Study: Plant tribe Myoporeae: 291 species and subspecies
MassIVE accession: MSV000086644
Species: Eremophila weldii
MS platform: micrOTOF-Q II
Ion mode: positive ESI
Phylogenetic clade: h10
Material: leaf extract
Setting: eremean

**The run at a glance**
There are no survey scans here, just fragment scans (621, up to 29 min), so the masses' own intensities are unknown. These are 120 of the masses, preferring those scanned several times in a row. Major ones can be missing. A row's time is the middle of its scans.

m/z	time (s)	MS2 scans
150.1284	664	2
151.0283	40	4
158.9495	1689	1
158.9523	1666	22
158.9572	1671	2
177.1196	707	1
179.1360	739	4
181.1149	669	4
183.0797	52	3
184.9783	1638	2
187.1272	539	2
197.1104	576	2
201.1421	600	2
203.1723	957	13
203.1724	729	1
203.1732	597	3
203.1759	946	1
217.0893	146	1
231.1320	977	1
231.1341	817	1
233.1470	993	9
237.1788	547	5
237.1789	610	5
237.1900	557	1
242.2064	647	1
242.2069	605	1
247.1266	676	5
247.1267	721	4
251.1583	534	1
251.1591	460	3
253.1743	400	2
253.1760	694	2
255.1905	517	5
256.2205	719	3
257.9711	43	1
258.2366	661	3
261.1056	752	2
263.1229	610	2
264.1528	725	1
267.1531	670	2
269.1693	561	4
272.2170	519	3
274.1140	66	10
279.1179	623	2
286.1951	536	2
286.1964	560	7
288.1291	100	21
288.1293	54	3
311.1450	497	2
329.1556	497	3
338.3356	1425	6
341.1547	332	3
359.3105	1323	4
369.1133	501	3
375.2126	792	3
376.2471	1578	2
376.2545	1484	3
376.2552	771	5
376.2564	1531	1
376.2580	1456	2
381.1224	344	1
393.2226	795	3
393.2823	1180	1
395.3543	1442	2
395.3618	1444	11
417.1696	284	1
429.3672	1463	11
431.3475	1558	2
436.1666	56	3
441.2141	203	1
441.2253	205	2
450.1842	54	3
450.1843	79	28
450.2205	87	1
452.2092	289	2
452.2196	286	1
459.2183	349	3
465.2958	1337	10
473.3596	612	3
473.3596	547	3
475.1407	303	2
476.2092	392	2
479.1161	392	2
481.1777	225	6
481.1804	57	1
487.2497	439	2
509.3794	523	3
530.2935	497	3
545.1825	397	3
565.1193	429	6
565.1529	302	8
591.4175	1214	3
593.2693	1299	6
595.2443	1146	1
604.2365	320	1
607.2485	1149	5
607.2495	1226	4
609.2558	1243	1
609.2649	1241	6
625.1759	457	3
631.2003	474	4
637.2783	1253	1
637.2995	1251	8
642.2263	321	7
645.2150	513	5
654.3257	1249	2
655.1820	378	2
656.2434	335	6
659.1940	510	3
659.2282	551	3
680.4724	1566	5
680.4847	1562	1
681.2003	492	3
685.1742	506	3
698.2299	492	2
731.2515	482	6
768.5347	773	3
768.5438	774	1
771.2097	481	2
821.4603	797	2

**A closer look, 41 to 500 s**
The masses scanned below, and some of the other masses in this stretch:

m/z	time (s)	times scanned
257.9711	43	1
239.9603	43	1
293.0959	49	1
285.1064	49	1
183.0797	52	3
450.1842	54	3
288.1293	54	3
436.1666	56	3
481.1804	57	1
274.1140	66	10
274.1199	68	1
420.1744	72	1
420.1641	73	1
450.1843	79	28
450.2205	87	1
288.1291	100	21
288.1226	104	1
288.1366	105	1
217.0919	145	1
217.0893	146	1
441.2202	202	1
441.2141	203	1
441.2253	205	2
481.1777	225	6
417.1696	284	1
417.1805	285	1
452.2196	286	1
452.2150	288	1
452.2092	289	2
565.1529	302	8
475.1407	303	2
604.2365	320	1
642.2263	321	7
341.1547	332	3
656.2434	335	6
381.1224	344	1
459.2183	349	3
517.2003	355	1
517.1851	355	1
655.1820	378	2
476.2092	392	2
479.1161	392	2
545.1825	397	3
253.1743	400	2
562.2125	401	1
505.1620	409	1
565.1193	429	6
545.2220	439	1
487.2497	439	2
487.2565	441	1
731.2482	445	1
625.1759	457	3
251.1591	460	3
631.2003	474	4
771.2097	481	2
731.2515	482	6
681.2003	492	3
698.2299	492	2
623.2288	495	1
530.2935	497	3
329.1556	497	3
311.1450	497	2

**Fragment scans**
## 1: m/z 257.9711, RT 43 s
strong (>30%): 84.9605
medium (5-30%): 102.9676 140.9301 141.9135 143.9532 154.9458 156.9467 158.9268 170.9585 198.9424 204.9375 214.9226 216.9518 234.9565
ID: Reads as inorganic or metal-containing ion.

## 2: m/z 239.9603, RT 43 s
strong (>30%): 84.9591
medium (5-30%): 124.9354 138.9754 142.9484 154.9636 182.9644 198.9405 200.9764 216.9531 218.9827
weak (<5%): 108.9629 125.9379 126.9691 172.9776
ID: Reads as inorganic or metal-containing ion.

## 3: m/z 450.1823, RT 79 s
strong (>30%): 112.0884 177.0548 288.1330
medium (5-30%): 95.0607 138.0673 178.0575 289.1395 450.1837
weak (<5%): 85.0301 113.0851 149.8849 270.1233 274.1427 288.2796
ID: Likely formula C21H27N3O8 ([M+H]+, ion C21H28N3O8+). A better scan would help confirm this.
Possible structures for C21H27N3O8 [M+H]+ (probability):
- COc1cc(C=CC(=O)NCCc2cncn2C2OC(CO)C(O)C(O)C2O)ccc1O (in silico), p=0.12
- COc1cc(C=CC(=O)NCCc2cn(C3OC(CO)C(O)C(O)C3O)cn2)ccc1O (in silico), p=0.03
- COc1cc(C=CC(=O)NCCc2c[nH]cn2)ccc1OC1OC(CO)C(O)C(O)C1O (in silico), p=0.03
- other, p=0.82
Assigned peaks:
- 95.0607 C5H7N2+
- 177.0548 C10H9O3+
- 288.1330 C15H18N3O3+ (loss of C6H10O5)
- 289.1395 C12H21N2O6+ (loss of C9H7NO2)
- 450.1837 C21H28N3O8+ (precursor)

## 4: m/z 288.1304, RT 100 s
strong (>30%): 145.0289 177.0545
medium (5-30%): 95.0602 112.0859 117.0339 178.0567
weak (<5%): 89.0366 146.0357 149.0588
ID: Best ion formula, uncertain: C15H18N3O3+. A better scan would help confirm this.
Assigned peaks:
- 95.0602 C5H7N2+ (loss of C10H11NO3)
- 112.0859 C5H10N3+ (loss of C10H8O3)
- 117.0339 C8H5O+ (loss of C7H13N3O2)
- 145.0289 C9H5O2+ (loss of C6H13N3O)
- 177.0545 C10H9O3+ (loss of C5H9N3)

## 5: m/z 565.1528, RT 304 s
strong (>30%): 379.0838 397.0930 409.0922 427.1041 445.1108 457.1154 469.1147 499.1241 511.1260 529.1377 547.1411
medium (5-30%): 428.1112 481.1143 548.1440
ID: Likely formula C26H28O14 ([M+H]+, ion C26H29O14+). A better scan would help confirm this.
Assigned peaks:
- 379.0838 C14H19O12+ (loss of C12H10O2)
- 445.1108 C22H21O10+ (loss of C4H8O4)
- 457.1154 C23H21O10+ (loss of C3H8O4)
- 469.1147 C24H21O10+
- 481.1143 C25H21O10+
- 499.1241 C25H23O11+
- 511.1260 C26H23O11+ (loss of 3 H2O)
- 529.1377 C26H25O12+ (loss of 2 H2O)
- 547.1411 C26H27O13+ (loss of H2O)

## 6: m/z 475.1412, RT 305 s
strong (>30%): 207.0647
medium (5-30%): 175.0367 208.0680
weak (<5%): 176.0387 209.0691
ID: The ion is C20H27O13+. A better scan would help confirm this.
Assigned peaks:
- 207.0647 C11H11O4+

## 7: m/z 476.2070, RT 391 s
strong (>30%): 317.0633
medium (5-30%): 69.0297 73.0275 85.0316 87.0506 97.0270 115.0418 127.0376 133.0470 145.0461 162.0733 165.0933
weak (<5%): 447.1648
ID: The ion is C21H34NO11+. A better scan would help confirm this. Much of the strong signal is not assigned to this ion.

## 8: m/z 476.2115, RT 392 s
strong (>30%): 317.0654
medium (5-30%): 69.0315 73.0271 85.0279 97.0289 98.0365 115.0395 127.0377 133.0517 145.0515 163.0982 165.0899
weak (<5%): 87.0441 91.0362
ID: Likely formula C21H30O11 ([M+NH4]+, ion C21H34NO11+).
Possible structures for C21H30O11 [M+NH4]+ (probability):
- Gein, C=CCc1ccc(OC2OC(COC3OCC(O)C(O)C3O)C(O)C(O)C2O)c(OC)c1, p=0.30
- C=CCc1ccc(OC)c(OC2OC(COC3OCC(O)C(O)C3O)C(O)C(O)C2O)c1 (in silico), p=0.04
- 2-Methoxy-4-allylphenyl 6-O-apio-furanosyl-glucopyranoside, C=CCc1ccc(OC2OC(COC3OCC(O)(CO)C3O)C(O)C(O)C2O)c(OC)c1, p=0.03
- Eugenol O-[a-Arabinofuranosyl-(1->6)-b-glucopyranoside], C=CCc1ccc(OC2OC(COC3OC(CO)C(O)C3O)C(O)C(O)C2O)c(OC)c1, p=0.03
- other, p=0.60
Assigned peaks:
- 73.0271 C3H5O2+
- 85.0279 C4H5O2+
- 87.0441 C4H7O2+
- 97.0289 C5H5O2+
- 115.0395 C5H7O3+
- 127.0377 C6H7O3+
- 165.0899 C10H13O2+

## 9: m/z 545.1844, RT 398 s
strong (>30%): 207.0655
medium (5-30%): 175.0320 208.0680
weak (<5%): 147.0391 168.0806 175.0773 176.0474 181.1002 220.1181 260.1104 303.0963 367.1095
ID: Best ion formula, uncertain: C24H33O14+. Another ion of the same compound would help confirm this.
Assigned peaks:
- 181.1002 C14H13+
- 207.0655 C11H11O4+

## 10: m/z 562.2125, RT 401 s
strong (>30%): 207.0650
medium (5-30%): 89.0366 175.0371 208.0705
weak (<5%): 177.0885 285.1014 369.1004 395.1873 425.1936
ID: Best ion formula, uncertain: C24H36NO14+.
Assigned peaks:
- 89.0366 C7H5+
- 175.0371 C10H7O3+
- 207.0650 C11H11O4+
- 369.1004 C13H21O12+ (loss of C11H15NO2)
- 395.1873 C17H31O10+ (loss of C7H5NO4)

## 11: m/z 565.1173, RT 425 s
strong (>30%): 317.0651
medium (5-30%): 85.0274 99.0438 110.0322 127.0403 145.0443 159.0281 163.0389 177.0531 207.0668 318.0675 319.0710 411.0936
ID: Tentatively COc1c(-c2ccc(O)c(O)c2)oc2cc(OC3OC(COC(=O)CC(=O)O)C(O)C(O)C3O)cc(O)c2c1=O or a related isomer (C25H24O15, [M+H]+). Likely class: Flavonoids.
Assigned peaks:
- 85.0274 C4H5O2+
- 99.0438 C5H7O2+
- 127.0403 C6H7O3+
- 159.0281 C6H7O5+
- 163.0389 C9H7O3+
- 177.0531 C10H9O3+
- 207.0668 C11H11O4+
- 317.0651 C16H13O7+
- 411.0936 C18H19O11+ (loss of C7H6O4)

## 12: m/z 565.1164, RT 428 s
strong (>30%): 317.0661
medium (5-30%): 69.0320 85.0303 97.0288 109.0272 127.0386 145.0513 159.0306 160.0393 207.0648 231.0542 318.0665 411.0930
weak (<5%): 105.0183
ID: Tentatively COc1c(-c2ccc(O)c(O)c2)oc2cc(OC3OC(COC(=O)CC(=O)O)C(O)C(O)C3O)cc(O)c2c1=O or a related isomer (C25H24O15, [M+H]+). Likely class: Flavonoids. A better scan would help confirm this.
Assigned peaks:
- 69.0320 C4H5O+
- 97.0288 C5H5O2+
- 105.0183 C3H5O4+
- 109.0272 C6H5O2+
- 127.0386 C6H7O3+
- 145.0513 C6H9O4+
- 207.0648 C11H11O4+
- 317.0661 C16H13O7+
- 411.0930 C18H19O11+ (loss of C7H6O4)

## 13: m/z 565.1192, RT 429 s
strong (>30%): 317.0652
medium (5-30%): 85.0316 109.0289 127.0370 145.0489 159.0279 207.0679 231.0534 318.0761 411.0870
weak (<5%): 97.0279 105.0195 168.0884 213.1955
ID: Tentatively COc1c(-c2ccc(O)c(O)c2)oc2cc(OC3OC(COC(=O)CC(=O)O)C(O)C(O)C3O)cc(O)c2c1=O or a related isomer (C25H24O15, [M+H]+). Likely class: Flavonoids.
Assigned peaks:
- 97.0279 C5H5O2+
- 105.0195 C3H5O4+
- 109.0289 C6H5O2+
- 127.0370 C6H7O3+
- 145.0489 C6H9O4+
- 159.0279 C6H7O5+
- 317.0652 C16H13O7+
- 411.0870 C18H19O11+ (loss of C7H6O4)

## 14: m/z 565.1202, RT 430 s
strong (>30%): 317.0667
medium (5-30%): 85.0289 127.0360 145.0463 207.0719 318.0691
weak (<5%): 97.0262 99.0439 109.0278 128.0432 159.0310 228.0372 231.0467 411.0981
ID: Likely Isorhamnetin 3-(6''-malonylglucoside), COc1cc(-c2oc3cc(O)cc(O)c3c(=O)c2OC2OC(COC(=O)CC(=O)O)C(O)C(O)C2O)ccc1O or a close isomer (C25H24O15, [M+H]+). Likely class: Flavonoids.
Possible structures for C25H24O15 [M+H]+ (probability):
- Isorhamnetin 3-(6''-malonylglucoside), COc1cc(-c2oc3cc(O)cc(O)c3c(=O)c2OC2OC(COC(=O)CC(=O)O)C(O)C(O)C2O)ccc1O, p=0.47
- other, p=0.53
Assigned peaks:
- 85.0289 C4H5O2+
- 317.0667 C16H13O7+

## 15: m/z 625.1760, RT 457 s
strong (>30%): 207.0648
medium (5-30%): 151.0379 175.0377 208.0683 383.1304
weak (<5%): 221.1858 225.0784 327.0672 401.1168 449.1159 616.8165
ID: Best ion formula, uncertain: C28H33O16+.
Assigned peaks:
- 151.0379 C8H7O3+
- 175.0377 C10H7O3+
- 207.0648 C11H11O4+

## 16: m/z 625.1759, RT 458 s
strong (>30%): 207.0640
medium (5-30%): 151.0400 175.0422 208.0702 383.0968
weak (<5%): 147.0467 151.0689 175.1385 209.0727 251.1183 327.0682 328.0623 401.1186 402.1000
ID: Best ion formula, uncertain: C28H33O16+.
Assigned peaks:
- 151.0400 C8H7O3+
- 207.0640 C11H11O4+
- 383.0968 C17H19O10+
- 401.1186 C21H21O8+

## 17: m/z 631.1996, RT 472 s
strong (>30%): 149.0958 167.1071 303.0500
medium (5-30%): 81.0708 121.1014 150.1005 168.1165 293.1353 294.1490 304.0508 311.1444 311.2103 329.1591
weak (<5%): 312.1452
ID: Tentatively Cypellogin A, CC(C)(O)C1CC=C(C(=O)OCC2OC(Oc3c(-c4ccc(O)c(O)c4)oc4cc(O)cc(O)c4c3=O)C(O)C(O)C2O)CC1 or a related isomer (C31H34O14, [M+H]+). Likely class: Flavonoids. A better scan would help confirm this.
Possible structures for C31H34O14 [M+H]+ (probability):
- Cypellogin A, CC(C)(O)C1CC=C(C(=O)OCC2OC(Oc3c(-c4ccc(O)c(O)c4)oc4cc(O)cc(O)c4c3=O)C(O)C(O)C2O)CC1, p=0.22
- CC(C)(O)C1CC=C(C(=O)OCC2OC(Oc3ccc(-c4oc5cc(O)cc(O)c5c(=O)c4O)cc3O)C(O)C(O)C2O)CC1, p=0.08
- other, p=0.70
Assigned peaks:
- 81.0708 C6H9+
- 121.1014 C9H13+
- 149.0958 C10H13O+
- 167.1071 C10H15O2+
- 303.0500 C15H11O7+
- 311.1444 C23H19O+
- 329.1591 C16H25O7+

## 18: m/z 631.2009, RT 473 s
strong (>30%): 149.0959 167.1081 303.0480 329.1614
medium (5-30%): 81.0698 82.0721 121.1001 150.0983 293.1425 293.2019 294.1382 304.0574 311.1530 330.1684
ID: Tentatively Cypellogin A, CC(C)(O)C1CC=C(C(=O)OCC2OC(Oc3c(-c4ccc(O)c(O)c4)oc4cc(O)cc(O)c4c3=O)C(O)C(O)C2O)CC1 or a related isomer (C31H34O14, [M+H]+). Likely class: Flavonoids. A better scan would help confirm this.
Possible structures for C31H34O14 [M+H]+ (probability):
- Cypellogin A, CC(C)(O)C1CC=C(C(=O)OCC2OC(Oc3c(-c4ccc(O)c(O)c4)oc4cc(O)cc(O)c4c3=O)C(O)C(O)C2O)CC1, p=0.22
- CC(C)(O)C1CC=C(C(=O)OCC2OC(Oc3ccc(-c4oc5cc(O)cc(O)c5c(=O)c4O)cc3O)C(O)C(O)C2O)CC1, p=0.08
- other, p=0.70
Assigned peaks:
- 81.0698 C6H9+
- 121.1001 C9H13+
- 149.0959 C10H13O+
- 167.1081 C10H15O2+
- 303.0480 C15H11O7+
- 329.1614 C16H25O7+

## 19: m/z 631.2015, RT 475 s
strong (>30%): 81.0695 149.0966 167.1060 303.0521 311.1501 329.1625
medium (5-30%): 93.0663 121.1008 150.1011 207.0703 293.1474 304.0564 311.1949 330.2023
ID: Tentatively Cypellogin A, CC(C)(O)C1CC=C(C(=O)OCC2OC(Oc3c(-c4ccc(O)c(O)c4)oc4cc(O)cc(O)c4c3=O)C(O)C(O)C2O)CC1 or a related isomer (C31H34O14, [M+H]+). Likely class: Flavonoids.
Possible structures for C31H34O14 [M+H]+ (probability):
- Cypellogin A, CC(C)(O)C1CC=C(C(=O)OCC2OC(Oc3c(-c4ccc(O)c(O)c4)oc4cc(O)cc(O)c4c3=O)C(O)C(O)C2O)CC1, p=0.27
- CC(C)(O)C1CC=C(C(=O)OCC2OC(Oc3ccc(-c4oc5cc(O)cc(O)c5c(=O)c4O)cc3O)C(O)C(O)C2O)CC1, p=0.10
- other, p=0.63
Assigned peaks:
- 81.0695 C6H9+
- 121.1008 C9H13+
- 149.0966 C10H13O+
- 167.1060 C10H15O2+
- 311.1501 C16H23O6+
- 329.1625 C16H25O7+

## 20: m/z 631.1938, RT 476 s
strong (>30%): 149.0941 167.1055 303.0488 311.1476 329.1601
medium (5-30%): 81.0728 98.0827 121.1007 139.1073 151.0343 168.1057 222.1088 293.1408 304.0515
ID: Tentatively Cypellogin A, CC(C)(O)C1CC=C(C(=O)OCC2OC(Oc3c(-c4ccc(O)c(O)c4)oc4cc(O)cc(O)c4c3=O)C(O)C(O)C2O)CC1 or a related isomer (C31H34O14, [M+H]+). Likely class: Flavonoids. A better scan would help confirm this.
Possible structures for C31H34O14 [M+H]+ (probability):
- Cypellogin A, CC(C)(O)C1CC=C(C(=O)OCC2OC(Oc3c(-c4ccc(O)c(O)c4)oc4cc(O)cc(O)c4c3=O)C(O)C(O)C2O)CC1, p=0.22
- CC(C)(O)C1CC=C(C(=O)OCC2OC(Oc3ccc(-c4oc5cc(O)cc(O)c5c(=O)c4O)cc3O)C(O)C(O)C2O)CC1, p=0.08
- other, p=0.70
Assigned peaks:
- 121.1007 C9H13+
- 149.0941 C10H13O+
- 167.1055 C10H15O2+
- 293.1408 C16H21O5+
- 303.0488 C15H11O7+
- 311.1476 C16H23O6+
- 329.1601 C16H25O7+

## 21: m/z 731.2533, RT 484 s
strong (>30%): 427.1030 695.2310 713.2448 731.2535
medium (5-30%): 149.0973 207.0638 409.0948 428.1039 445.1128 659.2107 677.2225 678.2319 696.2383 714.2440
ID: Best ion formula, uncertain: C36H43O16+.
Assigned peaks:
- 149.0973 C10H13O+
- 207.0638 C11H11O4+
- 445.1128 C22H21O10+
- 659.2107 C36H35O12+
- 677.2225 C36H37O13+ (loss of 3 H2O)
- 695.2310 C36H39O14+ (loss of 2 H2O)
- 713.2448 C36H41O15+ (loss of H2O)
- 731.2535 C36H43O16+ (precursor)

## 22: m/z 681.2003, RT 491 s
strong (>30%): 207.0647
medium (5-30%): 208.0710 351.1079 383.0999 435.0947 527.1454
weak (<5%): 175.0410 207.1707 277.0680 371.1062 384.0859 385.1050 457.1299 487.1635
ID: Best ion formula, uncertain: C31H37O17+.
Assigned peaks:
- 207.0647 C11H11O4+
- 277.0680 C14H13O6+
- 351.1079 C17H19O8+
- 457.1299 C20H25O12+

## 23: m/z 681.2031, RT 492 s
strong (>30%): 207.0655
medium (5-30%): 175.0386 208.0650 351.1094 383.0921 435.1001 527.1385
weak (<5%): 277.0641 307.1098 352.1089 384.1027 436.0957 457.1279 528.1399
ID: Best ion formula, uncertain: C31H37O17+.
Assigned peaks:
- 175.0386 C10H7O3+
- 207.0655 C11H11O4+
- 435.1001 C13H23O16+
- 527.1385 C23H27O14+ (loss of C8H10O3)

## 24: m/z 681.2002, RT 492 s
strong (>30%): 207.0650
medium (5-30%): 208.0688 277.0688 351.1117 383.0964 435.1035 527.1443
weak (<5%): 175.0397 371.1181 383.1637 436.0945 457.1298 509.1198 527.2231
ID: Best ion formula, uncertain: C31H37O17+.
Assigned peaks:
- 175.0397 C10H7O3+
- 207.0650 C11H11O4+
- 277.0688 C14H13O6+
- 351.1117 C10H23O13+
- 371.1181 C13H23O12+
- 383.0964 C17H19O10+
- 527.1443 C23H27O14+ (loss of C8H10O3)

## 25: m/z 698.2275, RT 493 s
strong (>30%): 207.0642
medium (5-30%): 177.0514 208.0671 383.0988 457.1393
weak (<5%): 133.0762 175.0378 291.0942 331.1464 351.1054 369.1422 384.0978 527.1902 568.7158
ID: Best ion formula, uncertain: C31H40NO17+. Another ion of the same compound would help confirm this.
Assigned peaks:
- 207.0642 C11H11O4+
- 457.1393 C13H29O17+

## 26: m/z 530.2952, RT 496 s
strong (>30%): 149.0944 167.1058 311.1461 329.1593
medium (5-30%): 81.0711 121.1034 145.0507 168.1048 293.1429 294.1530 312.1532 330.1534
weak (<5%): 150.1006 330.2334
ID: Tentatively Cuniloside, CC(C)(O)C1CC=C(C(=O)OCC2OC(OC(=O)C3=CCC(C(C)(C)O)CC3)C(O)C(O)C2O)CC1 or a related isomer (C26H40O10, [M+NH4]+). Likely class: Saccharolipids.
Possible structures for C26H40O10 [M+NH4]+ (probability):
- Cuniloside, CC(C)(O)C1CC=C(C(=O)OCC2OC(OC(=O)C3=CCC(C(C)(C)O)CC3)C(O)C(O)C2O)CC1, p=0.33
- C=CC(C)(O)CCC=C(C)C(=O)OC1OC(COC(=O)C2=CCC(C(C)(C)O)CC2)C(O)C(O)C1O, p=0.05
- other, p=0.62
Assigned peaks:
- 81.0711 C6H9+
- 145.0507 C6H9O4+
- 149.0944 C10H13O+
- 167.1058 C10H15O2+
- 294.1530 C12H24NO7+
- 311.1461 C16H23O6+
- 329.1593 C16H25O7+
- 330.1534 C15H24NO7+

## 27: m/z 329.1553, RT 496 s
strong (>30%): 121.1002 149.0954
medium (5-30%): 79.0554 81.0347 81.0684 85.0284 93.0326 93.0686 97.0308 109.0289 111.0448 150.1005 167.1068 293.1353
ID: Best ion formula, uncertain: C16H25O7+. A better scan would help confirm this.
Possible structures for C16H26O8 [M+H-H2O]+ (probability):
- Eucalmaidin a, CC(C)(O)C1CC=C(C(=O)OCC2OC(O)C(O)C(O)C2O)CC1, p=0.12
- CC(C)(O)C1CC=C(C(=O)OCC(O)C(O)C(O)C(O)C=O)CC1, p=0.11
- other, p=0.77
Assigned peaks:
- 79.0554 C6H7+
- 81.0347 C5H5O+
- 81.0684 C6H9+
- 85.0284 C4H5O2+
- 93.0326 C6H5O+
- 93.0686 C7H9+
- 109.0289 C6H5O2+
- 111.0448 C6H7O2+
- 121.1002 C9H13+
- 149.0954 C10H13O+ (loss of C6H12O6)
- 167.1068 C10H15O2+ (loss of C6H10O5)
- 293.1353 C16H21O5+ (loss of 2 H2O)

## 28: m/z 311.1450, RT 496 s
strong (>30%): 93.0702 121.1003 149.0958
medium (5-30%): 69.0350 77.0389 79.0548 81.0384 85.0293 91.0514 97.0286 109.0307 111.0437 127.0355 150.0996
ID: The ion is C16H23O6+. A better scan would help confirm this.
Possible structures for C16H26O8 [M+H-2H2O]+ (probability):
- CC(C)(O)C1CC=C(C(=O)OCC(O)C(O)C(O)C(O)C=O)CC1, p=0.08
- Eucalmaidin a, CC(C)(O)C1CC=C(C(=O)OCC2OC(O)C(O)C(O)C2O)CC1, p=0.05
- other, p=0.87
Assigned peaks:
- 69.0350 C4H5O+
- 77.0389 C6H5+
- 79.0548 C6H7+
- 85.0293 C4H5O2+
- 93.0702 C7H9+
- 97.0286 C5H5O2+
- 111.0437 C6H7O2+
- 121.1003 C9H13+ (loss of C7H10O6)
- 149.0958 C10H13O+ (loss of C6H10O5)

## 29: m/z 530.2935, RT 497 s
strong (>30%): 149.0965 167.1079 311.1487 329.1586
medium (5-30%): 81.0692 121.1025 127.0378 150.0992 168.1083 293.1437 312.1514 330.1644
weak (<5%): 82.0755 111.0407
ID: Tentatively Cuniloside, CC(C)(O)C1CC=C(C(=O)OCC2OC(OC(=O)C3=CCC(C(C)(C)O)CC3)C(O)C(O)C2O)CC1 or a related isomer (C26H40O10, [M+NH4]+). Likely class: Saccharolipids.
Possible structures for C26H40O10 [M+NH4]+ (probability):
- Cuniloside, CC(C)(O)C1CC=C(C(=O)OCC2OC(OC(=O)C3=CCC(C(C)(C)O)CC3)C(O)C(O)C2O)CC1, p=0.33
- C=CC(C)(O)CCC=C(C)C(=O)OC1OC(COC(=O)C2=CCC(C(C)(C)O)CC2)C(O)C(O)C1O, p=0.05
- other, p=0.62
Assigned peaks:
- 81.0692 C6H9+
- 121.1025 C9H13+
- 127.0378 C6H7O3+
- 149.0965 C10H13O+
- 167.1079 C10H15O2+
- 311.1487 C16H23O6+
- 329.1586 C16H25O7+

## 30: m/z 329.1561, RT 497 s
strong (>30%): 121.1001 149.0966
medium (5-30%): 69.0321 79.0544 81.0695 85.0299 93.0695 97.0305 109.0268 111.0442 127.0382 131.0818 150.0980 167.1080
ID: Likely formula C16H26O8 ([M+H-H2O]+, ion C16H25O7+). A better scan would help confirm this.
Possible structures for C16H26O8 [M+H-H2O]+ (probability):
- Eucalmaidin a, CC(C)(O)C1CC=C(C(=O)OCC2OC(O)C(O)C(O)C2O)CC1, p=0.13
- CC(C)(O)C1CC=C(C(=O)OCC(O)C(O)C(O)C(O)C=O)CC1, p=0.12
- other, p=0.75
Assigned peaks:
- 69.0321 C4H5O+
- 79.0544 C6H7+
- 81.0695 C6H9+
- 85.0299 C4H5O2+
- 93.0695 C7H9+
- 109.0268 C6H5O2+
- 111.0442 C6H7O2+
- 121.1001 C9H13+
- 127.0382 C6H7O3+
- 149.0966 C10H13O+ (loss of C6H12O6)
- 167.1080 C10H15O2+ (loss of C6H10O5)

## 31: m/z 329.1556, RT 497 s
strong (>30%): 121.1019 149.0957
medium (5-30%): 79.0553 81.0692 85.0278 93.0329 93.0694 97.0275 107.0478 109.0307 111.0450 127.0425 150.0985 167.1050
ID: Best ion formula, uncertain: C16H25O7+. A better scan would help confirm this.
Possible structures for C16H26O8 [M+H-H2O]+ (probability):
- Eucalmaidin a, CC(C)(O)C1CC=C(C(=O)OCC2OC(O)C(O)C(O)C2O)CC1, p=0.12
- CC(C)(O)C1CC=C(C(=O)OCC(O)C(O)C(O)C(O)C=O)CC1, p=0.11
- other, p=0.77
Assigned peaks:
- 79.0553 C6H7+
- 81.0692 C6H9+
- 85.0278 C4H5O2+
- 93.0329 C6H5O+
- 93.0694 C7H9+
- 97.0275 C5H5O2+
- 107.0478 C7H7O+
- 111.0450 C6H7O2+
- 121.1019 C9H13+
- 149.0957 C10H13O+ (loss of C6H12O6)
- 167.1050 C10H15O2+ (loss of C6H10O5)

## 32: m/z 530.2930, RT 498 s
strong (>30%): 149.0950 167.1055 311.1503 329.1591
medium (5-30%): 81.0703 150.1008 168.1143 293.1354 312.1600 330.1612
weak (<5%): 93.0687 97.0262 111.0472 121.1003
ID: Tentatively Cuniloside, CC(C)(O)C1CC=C(C(=O)OCC2OC(OC(=O)C3=CCC(C(C)(C)O)CC3)C(O)C(O)C2O)CC1 or a related isomer (C26H40O10, [M+NH4]+). Likely class: Saccharolipids.
Possible structures for C26H40O10 [M+NH4]+ (probability):
- Cuniloside, CC(C)(O)C1CC=C(C(=O)OCC2OC(OC(=O)C3=CCC(C(C)(C)O)CC3)C(O)C(O)C2O)CC1, p=0.33
- C=CC(C)(O)CCC=C(C)C(=O)OC1OC(COC(=O)C2=CCC(C(C)(C)O)CC2)C(O)C(O)C1O, p=0.05
- other, p=0.62
Assigned peaks:
- 81.0703 C6H9+
- 121.1003 C9H13+
- 149.0950 C10H13O+
- 167.1055 C10H15O2+
- 293.1354 C16H21O5+
- 311.1503 C16H23O6+
- 329.1591 C16H25O7+

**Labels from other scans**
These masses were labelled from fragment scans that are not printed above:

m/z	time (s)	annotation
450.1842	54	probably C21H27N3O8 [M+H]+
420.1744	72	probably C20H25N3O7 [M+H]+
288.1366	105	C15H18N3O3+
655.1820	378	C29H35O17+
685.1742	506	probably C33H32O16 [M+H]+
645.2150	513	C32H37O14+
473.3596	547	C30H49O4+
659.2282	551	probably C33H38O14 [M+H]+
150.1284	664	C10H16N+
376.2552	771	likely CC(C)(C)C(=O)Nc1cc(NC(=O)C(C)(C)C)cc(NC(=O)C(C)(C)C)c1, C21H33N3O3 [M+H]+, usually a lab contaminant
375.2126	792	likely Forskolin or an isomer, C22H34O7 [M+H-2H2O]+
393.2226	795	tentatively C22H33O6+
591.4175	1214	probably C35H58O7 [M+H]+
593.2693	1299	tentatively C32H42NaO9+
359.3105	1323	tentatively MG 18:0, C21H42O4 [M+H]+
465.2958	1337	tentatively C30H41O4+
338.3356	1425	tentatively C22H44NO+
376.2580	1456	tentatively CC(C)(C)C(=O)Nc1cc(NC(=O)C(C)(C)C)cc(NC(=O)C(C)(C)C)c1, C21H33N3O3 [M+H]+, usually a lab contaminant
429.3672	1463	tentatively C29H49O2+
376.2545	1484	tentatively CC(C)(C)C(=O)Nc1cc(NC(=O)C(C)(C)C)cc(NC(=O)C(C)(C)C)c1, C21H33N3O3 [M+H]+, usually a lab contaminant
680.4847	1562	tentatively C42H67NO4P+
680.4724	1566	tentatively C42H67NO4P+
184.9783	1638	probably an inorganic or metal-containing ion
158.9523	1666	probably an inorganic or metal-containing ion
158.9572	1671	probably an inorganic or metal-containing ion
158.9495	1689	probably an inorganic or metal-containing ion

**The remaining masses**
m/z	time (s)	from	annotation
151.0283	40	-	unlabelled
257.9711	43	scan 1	probably an inorganic or metal-containing ion
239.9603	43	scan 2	probably an inorganic or metal-containing ion
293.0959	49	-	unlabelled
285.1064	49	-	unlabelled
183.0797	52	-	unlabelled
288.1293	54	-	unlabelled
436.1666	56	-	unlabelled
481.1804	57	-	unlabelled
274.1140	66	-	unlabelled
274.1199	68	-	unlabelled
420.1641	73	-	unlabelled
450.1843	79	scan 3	probably C21H27N3O8 [M+H]+
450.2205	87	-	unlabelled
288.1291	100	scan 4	tentatively C15H18N3O3+
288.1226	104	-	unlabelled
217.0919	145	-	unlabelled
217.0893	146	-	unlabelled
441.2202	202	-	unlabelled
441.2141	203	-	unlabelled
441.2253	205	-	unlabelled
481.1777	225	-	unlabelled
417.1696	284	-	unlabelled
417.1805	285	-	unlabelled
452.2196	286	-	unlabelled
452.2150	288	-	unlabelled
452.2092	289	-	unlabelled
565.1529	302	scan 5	probably C26H28O14 [M+H]+
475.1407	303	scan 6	probably C20H27O13+
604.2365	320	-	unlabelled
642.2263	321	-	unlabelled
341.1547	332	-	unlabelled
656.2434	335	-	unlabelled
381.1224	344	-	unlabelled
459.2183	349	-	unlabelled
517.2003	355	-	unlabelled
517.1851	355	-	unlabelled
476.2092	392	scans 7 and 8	probably C21H30O11 [M+NH4]+
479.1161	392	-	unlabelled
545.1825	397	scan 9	tentatively C24H33O14+
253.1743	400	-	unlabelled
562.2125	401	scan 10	tentatively C24H36NO14+
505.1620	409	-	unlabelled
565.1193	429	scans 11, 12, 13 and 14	likely Isorhamnetin 3-(6''-malonylglucoside) or an isomer, C25H24O15 [M+H]+
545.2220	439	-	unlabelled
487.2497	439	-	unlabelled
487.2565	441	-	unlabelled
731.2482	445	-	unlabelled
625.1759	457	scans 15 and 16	tentatively C28H33O16+
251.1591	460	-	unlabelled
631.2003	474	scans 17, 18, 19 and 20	tentatively Cypellogin A or an isomer, C31H34O14 [M+H]+
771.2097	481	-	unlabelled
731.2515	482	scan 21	tentatively C36H43O16+
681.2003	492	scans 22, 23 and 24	tentatively C31H37O17+
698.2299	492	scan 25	tentatively C31H40NO17+
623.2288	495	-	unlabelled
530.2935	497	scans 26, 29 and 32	tentatively Cuniloside or an isomer, C26H40O10 [M+NH4]+
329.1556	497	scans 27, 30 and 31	probably C16H26O8 [M+H-H2O]+
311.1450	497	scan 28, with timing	probably [M+H-2H2O]+ of the molecule that gives 329.1556 (C16H26O8)
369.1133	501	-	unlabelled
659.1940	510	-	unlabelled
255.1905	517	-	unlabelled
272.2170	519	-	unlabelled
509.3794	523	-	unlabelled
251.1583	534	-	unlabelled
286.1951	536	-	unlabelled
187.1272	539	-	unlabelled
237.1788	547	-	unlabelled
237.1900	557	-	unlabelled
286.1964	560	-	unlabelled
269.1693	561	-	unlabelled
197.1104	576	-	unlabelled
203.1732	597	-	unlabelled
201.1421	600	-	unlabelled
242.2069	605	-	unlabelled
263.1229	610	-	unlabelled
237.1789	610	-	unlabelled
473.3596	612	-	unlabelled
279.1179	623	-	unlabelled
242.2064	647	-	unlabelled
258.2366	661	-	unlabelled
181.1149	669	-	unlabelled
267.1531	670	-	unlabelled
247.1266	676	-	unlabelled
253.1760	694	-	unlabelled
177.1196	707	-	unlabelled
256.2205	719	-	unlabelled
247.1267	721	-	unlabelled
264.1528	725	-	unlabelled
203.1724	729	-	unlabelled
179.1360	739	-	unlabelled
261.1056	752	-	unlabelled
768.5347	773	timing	probably [2M+NH4]+ of the molecule that gives 376.2552 (C21H33N3O3), usually a lab contaminant
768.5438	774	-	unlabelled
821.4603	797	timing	probably [2M+H]+ of the molecule that gives 375.2126 (likely Forskolin or an isomer)
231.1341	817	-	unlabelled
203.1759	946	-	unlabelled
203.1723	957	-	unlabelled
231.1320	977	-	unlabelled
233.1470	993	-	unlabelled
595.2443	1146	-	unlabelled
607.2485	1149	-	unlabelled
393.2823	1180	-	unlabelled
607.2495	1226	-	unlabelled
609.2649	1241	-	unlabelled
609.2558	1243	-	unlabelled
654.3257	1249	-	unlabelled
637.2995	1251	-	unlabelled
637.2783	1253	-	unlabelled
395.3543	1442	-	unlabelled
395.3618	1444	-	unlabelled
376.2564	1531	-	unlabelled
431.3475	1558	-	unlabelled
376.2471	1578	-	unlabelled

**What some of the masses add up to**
- At 497 s, 2 masses probably come from one molecule, C16H26O8: 329.1556 [M+H-H2O]+ and 311.1450 [M+H-2H2O]+.
- At 771 s, 2 masses probably come from one molecule, likely CC(C)(C)C(=O)Nc1cc(NC(=O)C(C)(C)C)cc(NC(=O)C(C)(C)C)c1 (C21H33N3O3), usually a lab contaminant: 376.2552 [M+H]+ and 768.5347 [2M+NH4]+.
- At 792 s, 2 masses probably come from one molecule, likely Forskolin or an isomer (C22H34O7): 375.2126 [M+H-2H2O]+ and 821.4603 [2M+H]+.